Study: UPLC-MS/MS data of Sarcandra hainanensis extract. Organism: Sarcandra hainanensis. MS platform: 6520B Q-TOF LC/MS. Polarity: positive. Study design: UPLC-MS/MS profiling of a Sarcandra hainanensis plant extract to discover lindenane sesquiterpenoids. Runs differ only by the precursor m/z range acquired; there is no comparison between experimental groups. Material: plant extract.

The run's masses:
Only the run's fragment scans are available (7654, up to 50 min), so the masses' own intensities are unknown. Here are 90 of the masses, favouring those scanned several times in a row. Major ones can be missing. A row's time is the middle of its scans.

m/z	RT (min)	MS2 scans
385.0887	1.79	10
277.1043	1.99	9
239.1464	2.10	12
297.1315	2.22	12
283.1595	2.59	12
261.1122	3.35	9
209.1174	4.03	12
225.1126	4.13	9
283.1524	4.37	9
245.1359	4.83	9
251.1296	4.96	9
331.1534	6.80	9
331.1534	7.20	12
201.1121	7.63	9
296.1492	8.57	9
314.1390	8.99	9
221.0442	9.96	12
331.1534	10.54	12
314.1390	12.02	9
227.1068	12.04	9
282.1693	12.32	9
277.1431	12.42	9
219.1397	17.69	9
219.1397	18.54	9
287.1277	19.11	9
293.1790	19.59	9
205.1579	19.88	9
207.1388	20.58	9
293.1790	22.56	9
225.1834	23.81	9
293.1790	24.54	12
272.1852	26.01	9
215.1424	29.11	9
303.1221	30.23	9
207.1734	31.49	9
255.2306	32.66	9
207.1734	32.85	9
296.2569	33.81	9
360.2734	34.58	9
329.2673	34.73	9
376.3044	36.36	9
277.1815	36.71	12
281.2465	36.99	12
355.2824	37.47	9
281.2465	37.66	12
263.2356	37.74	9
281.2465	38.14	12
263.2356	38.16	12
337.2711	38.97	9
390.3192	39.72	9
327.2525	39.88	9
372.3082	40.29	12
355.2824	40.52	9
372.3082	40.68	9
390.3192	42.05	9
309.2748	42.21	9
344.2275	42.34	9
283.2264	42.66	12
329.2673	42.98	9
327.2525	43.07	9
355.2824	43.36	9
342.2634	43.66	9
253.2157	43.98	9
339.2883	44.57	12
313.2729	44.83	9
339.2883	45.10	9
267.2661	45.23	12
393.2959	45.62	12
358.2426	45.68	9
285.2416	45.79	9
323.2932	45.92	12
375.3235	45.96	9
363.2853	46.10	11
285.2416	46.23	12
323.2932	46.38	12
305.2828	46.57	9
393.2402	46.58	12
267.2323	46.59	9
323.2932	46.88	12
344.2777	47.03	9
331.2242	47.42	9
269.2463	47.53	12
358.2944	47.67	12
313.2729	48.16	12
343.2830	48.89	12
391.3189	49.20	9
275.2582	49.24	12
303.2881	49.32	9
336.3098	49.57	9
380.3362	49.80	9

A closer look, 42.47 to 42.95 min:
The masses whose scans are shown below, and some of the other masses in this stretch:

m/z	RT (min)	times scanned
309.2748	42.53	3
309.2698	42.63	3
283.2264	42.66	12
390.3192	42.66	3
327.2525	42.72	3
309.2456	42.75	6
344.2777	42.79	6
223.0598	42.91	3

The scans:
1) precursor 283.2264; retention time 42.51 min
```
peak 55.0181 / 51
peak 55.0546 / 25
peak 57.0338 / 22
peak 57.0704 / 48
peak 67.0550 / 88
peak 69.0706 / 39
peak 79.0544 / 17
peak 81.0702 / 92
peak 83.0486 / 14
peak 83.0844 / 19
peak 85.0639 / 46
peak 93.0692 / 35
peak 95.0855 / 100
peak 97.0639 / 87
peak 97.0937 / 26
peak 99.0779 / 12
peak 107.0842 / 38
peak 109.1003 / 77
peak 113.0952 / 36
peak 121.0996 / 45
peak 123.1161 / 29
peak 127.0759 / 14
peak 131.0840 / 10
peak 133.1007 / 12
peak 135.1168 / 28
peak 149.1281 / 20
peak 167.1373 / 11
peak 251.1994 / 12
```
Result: Assigned ions: 97.0639 C6H9O+, 95.0855 C7H11+, 81.0702 C6H9+, 67.0550 C5H7+. Ion formula C17H31O3+; adduct and structure open.

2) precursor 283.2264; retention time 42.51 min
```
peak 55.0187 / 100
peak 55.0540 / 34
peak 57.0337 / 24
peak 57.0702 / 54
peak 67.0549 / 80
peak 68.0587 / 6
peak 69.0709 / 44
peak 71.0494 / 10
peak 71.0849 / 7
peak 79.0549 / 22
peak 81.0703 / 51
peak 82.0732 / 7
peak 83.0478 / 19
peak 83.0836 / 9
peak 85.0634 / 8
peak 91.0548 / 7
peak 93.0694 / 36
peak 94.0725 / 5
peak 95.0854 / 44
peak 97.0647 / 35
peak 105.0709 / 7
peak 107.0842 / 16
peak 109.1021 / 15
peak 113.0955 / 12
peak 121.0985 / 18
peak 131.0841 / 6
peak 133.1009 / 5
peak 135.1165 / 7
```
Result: Peaks explained: 67.0549 C5H7+, 57.0702 C4H9+, 55.0187 C3H3O+. Ion formula C17H31O3+; adduct and structure open.

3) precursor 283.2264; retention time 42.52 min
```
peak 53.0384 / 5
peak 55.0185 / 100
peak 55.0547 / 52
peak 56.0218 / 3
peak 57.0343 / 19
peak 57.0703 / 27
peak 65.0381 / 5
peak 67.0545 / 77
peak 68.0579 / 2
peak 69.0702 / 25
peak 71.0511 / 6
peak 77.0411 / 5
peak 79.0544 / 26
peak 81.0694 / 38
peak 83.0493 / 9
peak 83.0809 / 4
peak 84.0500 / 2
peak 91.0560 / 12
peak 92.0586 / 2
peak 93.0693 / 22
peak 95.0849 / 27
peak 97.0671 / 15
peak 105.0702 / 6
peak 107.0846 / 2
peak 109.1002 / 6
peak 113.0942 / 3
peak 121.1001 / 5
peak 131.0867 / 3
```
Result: Fragments: 67.0545 C5H7+, 55.0547 C4H7+, 55.0185 C3H3O+. Ion formula C17H31O3+; adduct and structure open.

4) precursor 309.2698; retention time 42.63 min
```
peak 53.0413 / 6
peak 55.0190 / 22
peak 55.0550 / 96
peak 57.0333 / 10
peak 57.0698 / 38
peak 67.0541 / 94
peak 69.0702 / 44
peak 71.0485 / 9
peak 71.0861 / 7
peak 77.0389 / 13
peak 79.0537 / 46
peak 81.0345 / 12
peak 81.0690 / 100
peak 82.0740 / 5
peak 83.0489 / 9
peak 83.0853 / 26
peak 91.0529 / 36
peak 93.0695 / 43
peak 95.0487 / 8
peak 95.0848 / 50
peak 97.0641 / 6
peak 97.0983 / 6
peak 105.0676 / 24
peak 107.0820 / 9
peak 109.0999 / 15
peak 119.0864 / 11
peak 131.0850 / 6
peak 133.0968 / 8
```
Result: By mass alone: 93.0695 C7H9+, 69.0702 C5H9+, 67.0541 C5H7+, 57.0698 C4H9+, 55.0550 C4H7+.

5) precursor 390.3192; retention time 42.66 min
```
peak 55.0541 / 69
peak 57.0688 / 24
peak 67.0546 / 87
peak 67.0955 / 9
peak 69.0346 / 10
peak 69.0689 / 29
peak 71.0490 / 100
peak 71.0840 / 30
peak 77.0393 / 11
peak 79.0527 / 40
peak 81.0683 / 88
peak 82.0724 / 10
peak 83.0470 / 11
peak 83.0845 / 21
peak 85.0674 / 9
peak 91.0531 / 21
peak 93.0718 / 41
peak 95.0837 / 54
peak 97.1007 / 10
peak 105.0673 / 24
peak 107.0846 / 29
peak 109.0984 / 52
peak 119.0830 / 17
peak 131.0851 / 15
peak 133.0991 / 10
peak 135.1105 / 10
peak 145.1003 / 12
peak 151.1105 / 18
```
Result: Assigned product ions: 81.0683 C6H9+, 71.0490 C4H7O+, 67.0546 C5H7+. C21H44NO5+; most likely C21H40O5 as [M+NH4]+. No structure assigned.

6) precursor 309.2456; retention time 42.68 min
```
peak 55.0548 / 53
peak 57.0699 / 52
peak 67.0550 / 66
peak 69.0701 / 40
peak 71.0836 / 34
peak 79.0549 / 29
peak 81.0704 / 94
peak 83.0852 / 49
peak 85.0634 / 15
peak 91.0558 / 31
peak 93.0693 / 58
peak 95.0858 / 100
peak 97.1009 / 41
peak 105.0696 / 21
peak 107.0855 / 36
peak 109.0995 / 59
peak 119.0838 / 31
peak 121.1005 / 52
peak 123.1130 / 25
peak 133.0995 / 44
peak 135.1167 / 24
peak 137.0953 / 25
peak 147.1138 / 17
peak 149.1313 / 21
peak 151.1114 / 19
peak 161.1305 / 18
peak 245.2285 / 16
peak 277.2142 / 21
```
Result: Losses from the precursor: CH2O2 + H2O to 245.2285. By mass alone: 95.0858 C7H11+, 81.0704 C6H9+, 67.0550 C5H7+, 57.0699 C4H9+, 55.0548 C4H7+.

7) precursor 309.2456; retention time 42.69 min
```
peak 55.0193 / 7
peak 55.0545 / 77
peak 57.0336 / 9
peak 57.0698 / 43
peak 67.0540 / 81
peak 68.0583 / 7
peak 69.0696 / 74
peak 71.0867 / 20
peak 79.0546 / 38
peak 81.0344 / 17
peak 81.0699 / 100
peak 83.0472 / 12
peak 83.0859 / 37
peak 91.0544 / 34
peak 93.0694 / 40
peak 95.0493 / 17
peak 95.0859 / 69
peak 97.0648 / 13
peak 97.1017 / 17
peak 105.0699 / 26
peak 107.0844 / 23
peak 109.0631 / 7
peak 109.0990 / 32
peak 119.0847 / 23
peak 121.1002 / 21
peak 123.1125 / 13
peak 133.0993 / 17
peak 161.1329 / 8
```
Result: By mass alone: 95.0859 C7H11+, 81.0699 C6H9+, 69.0696 C5H9+, 67.0540 C5H7+, 55.0545 C4H7+.

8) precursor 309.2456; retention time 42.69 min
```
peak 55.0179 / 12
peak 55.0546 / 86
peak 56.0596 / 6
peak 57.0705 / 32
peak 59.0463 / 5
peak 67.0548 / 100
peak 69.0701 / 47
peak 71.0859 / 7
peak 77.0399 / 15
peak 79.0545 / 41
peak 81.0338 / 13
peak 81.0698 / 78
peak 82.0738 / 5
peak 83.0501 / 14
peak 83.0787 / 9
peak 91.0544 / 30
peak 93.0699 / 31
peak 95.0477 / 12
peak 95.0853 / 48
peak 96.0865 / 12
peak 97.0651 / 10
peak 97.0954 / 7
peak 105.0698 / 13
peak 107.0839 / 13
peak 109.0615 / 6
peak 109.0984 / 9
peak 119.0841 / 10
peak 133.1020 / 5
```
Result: By mass alone: 95.0853 C7H11+, 81.0698 C6H9+, 69.0701 C5H9+, 67.0548 C5H7+, 55.0546 C4H7+.

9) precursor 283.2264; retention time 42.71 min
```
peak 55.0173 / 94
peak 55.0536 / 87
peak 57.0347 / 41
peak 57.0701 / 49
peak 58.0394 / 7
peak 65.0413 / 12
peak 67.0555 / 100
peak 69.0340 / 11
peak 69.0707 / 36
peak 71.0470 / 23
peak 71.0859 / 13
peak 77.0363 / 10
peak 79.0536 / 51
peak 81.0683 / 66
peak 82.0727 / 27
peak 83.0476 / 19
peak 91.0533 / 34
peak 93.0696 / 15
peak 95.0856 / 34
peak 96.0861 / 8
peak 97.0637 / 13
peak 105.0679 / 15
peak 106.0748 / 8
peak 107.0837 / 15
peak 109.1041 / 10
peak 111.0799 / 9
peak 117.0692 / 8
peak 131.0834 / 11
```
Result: Fragments: 81.0683 C6H9+, 79.0536 C6H7+, 55.0536 C4H7+, 55.0173 C3H3O+. Ion formula C17H31O3+; adduct and structure open.

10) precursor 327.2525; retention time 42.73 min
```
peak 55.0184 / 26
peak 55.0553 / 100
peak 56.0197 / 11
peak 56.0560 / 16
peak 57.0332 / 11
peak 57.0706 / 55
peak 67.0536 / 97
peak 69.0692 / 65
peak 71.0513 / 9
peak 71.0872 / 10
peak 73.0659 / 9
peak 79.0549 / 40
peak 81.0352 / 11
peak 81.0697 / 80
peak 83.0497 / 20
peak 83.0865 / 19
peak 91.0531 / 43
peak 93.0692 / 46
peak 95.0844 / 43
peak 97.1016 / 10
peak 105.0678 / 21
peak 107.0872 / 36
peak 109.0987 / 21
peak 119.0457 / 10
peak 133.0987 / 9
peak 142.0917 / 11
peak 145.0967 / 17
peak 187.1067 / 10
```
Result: Assigned ions: 81.0697 C6H9+, 67.0536 C5H7+, 55.0553 C4H7+. C19H35O4+; most likely C19H34O4 as [M+H]+. No structure assigned.

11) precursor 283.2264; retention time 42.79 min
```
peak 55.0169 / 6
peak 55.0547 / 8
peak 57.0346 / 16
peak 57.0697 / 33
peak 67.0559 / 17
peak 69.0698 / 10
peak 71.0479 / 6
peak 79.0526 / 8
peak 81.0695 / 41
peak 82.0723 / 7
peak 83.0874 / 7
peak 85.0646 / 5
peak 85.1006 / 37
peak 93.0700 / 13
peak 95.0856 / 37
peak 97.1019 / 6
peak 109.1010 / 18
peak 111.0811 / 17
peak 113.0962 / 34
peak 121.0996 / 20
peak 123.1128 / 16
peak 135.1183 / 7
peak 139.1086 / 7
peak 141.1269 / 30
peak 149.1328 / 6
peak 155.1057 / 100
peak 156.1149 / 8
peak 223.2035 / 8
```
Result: Ion formula C17H31O3+; adduct and structure open. A better scan would help confirm this.

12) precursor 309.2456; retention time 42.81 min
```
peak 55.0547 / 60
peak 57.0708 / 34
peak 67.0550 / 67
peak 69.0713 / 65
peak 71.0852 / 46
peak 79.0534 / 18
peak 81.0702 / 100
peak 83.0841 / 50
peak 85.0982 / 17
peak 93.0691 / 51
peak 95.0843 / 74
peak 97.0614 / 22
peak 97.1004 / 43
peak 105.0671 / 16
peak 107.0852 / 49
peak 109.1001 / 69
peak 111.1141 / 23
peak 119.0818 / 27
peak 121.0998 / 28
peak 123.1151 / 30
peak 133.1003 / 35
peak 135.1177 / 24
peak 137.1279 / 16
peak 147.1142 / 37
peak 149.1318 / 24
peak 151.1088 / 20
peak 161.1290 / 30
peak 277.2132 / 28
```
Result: By mass alone: 107.0852 C8H11+, 83.0841 C6H11+, 81.0702 C6H9+, 67.0550 C5H7+, 55.0547 C4H7+.

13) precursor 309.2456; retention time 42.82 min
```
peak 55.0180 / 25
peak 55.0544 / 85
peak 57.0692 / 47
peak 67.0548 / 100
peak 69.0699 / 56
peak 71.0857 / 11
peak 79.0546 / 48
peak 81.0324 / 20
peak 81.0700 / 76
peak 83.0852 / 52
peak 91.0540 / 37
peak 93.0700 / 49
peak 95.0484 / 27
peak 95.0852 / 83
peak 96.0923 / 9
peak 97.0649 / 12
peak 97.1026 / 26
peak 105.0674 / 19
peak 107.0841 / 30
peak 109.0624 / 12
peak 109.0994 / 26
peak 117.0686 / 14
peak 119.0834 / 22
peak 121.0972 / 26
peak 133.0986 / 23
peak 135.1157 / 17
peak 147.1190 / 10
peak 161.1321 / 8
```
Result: By mass alone: 95.0852 C7H11+, 81.0700 C6H9+, 69.0699 C5H9+, 67.0548 C5H7+, 55.0544 C4H7+.

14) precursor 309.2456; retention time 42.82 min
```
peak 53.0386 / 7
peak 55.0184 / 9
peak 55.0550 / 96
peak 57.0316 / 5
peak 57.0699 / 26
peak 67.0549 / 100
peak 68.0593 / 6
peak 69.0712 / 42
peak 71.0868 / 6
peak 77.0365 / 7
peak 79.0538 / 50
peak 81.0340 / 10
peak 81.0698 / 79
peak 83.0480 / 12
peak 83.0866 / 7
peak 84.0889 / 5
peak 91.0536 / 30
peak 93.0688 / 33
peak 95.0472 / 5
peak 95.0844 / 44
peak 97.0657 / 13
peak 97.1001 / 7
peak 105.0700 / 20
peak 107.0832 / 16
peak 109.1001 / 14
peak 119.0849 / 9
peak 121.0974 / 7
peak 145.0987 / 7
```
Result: By mass alone: 81.0698 C6H9+, 79.0538 C6H7+, 67.0549 C5H7+, 57.0699 C4H9+, 55.0550 C4H7+.

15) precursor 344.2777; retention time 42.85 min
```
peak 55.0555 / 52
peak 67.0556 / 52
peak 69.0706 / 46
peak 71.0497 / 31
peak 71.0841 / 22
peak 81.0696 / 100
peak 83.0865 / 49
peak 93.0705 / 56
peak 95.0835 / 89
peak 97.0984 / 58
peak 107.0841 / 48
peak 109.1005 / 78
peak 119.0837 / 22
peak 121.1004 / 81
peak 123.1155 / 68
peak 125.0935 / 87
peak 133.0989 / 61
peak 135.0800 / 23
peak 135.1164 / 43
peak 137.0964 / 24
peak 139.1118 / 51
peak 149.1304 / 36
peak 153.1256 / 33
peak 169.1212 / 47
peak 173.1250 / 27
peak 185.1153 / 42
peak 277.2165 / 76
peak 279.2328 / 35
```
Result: Appears at about the same time as scan 10, and the two masses fit one molecule, C19H34O4, as [M+H]+ there and [M+NH4]+ here. That would make the ion C19H38NO4+.

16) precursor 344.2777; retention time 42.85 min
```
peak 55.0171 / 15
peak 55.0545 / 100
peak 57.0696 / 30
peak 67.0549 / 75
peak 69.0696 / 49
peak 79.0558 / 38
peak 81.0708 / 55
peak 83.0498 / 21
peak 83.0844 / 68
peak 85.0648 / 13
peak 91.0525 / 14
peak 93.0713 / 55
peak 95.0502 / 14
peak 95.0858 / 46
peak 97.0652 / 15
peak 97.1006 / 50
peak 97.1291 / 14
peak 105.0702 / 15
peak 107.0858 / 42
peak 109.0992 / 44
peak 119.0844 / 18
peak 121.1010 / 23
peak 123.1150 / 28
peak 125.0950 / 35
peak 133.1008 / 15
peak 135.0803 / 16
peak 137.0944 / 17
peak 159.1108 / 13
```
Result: Elutes with scan 10, and together they fit one molecule, C19H34O4, as [M+H]+ there and [M+NH4]+ here. So this ion is probably C19H38NO4+.

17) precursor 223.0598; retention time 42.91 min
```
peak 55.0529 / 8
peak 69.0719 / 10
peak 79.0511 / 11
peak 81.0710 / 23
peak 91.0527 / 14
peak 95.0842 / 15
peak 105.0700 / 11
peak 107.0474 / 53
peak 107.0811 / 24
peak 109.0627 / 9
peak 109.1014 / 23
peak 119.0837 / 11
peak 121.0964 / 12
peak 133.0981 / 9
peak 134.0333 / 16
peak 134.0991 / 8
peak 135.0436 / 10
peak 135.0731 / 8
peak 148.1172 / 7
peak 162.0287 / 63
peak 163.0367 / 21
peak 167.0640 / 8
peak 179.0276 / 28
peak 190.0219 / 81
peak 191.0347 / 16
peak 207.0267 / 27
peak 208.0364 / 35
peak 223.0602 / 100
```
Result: Assigned product ions: 207.0267 C10H7O5+, 163.0367 C9H7O3+, 107.0474 C7H7O+. Ion formula C11H11O5+; adduct and structure open.

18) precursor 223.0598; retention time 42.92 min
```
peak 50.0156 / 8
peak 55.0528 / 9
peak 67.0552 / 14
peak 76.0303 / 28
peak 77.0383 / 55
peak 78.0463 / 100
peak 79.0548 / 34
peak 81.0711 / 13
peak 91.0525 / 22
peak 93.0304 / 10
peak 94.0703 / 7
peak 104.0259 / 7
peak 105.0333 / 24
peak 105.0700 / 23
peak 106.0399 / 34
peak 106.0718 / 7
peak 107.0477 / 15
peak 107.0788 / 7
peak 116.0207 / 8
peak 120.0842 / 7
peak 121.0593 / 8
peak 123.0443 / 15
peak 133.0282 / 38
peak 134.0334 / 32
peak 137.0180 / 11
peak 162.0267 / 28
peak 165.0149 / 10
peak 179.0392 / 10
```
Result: Peaks explained: 133.0282 C8H5O2+, 105.0700 C8H9+, 105.0333 C7H5O+, 91.0525 C7H7+, 79.0548 C6H7+, 77.0383 C6H5+. [M+H]+ of C11H10O5; probably Isofraxidin, COc1cc2ccc(=O)oc2c(OC)c1O or a near isomer. Class: Coumarins and derivatives.
Candidates for C11H10O5 [M+H]+, with the chance of each:
Isofraxidin, COc1cc2ccc(=O)oc2c(OC)c1O, p=8%
Fraxidin, COc1cc2ccc(=O)oc2c(O)c1OC, p=8%
other, p=84%

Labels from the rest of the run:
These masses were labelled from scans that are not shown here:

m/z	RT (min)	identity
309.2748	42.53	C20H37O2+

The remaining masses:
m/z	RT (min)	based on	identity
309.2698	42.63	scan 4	unknown
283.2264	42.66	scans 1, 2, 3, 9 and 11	C17H31O3+
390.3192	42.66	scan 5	probably C21H40O5 [M+NH4]+
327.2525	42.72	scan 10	probably C19H34O4 [M+H]+
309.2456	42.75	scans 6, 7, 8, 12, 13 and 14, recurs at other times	unknown (perhaps background, or a peak's tail)
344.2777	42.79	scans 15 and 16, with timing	probably [M+NH4]+ of the molecule that gives 327.2525 (C19H34O4)
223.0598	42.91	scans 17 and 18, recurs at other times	likely Isofraxidin or an isomer, C11H10O5 [M+H]+ (perhaps background, or a peak's tail)

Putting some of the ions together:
- At 42.72 min, 2 masses probably come from one molecule, C19H34O4: 327.2525 [M+H]+ and 344.2777 [M+NH4]+.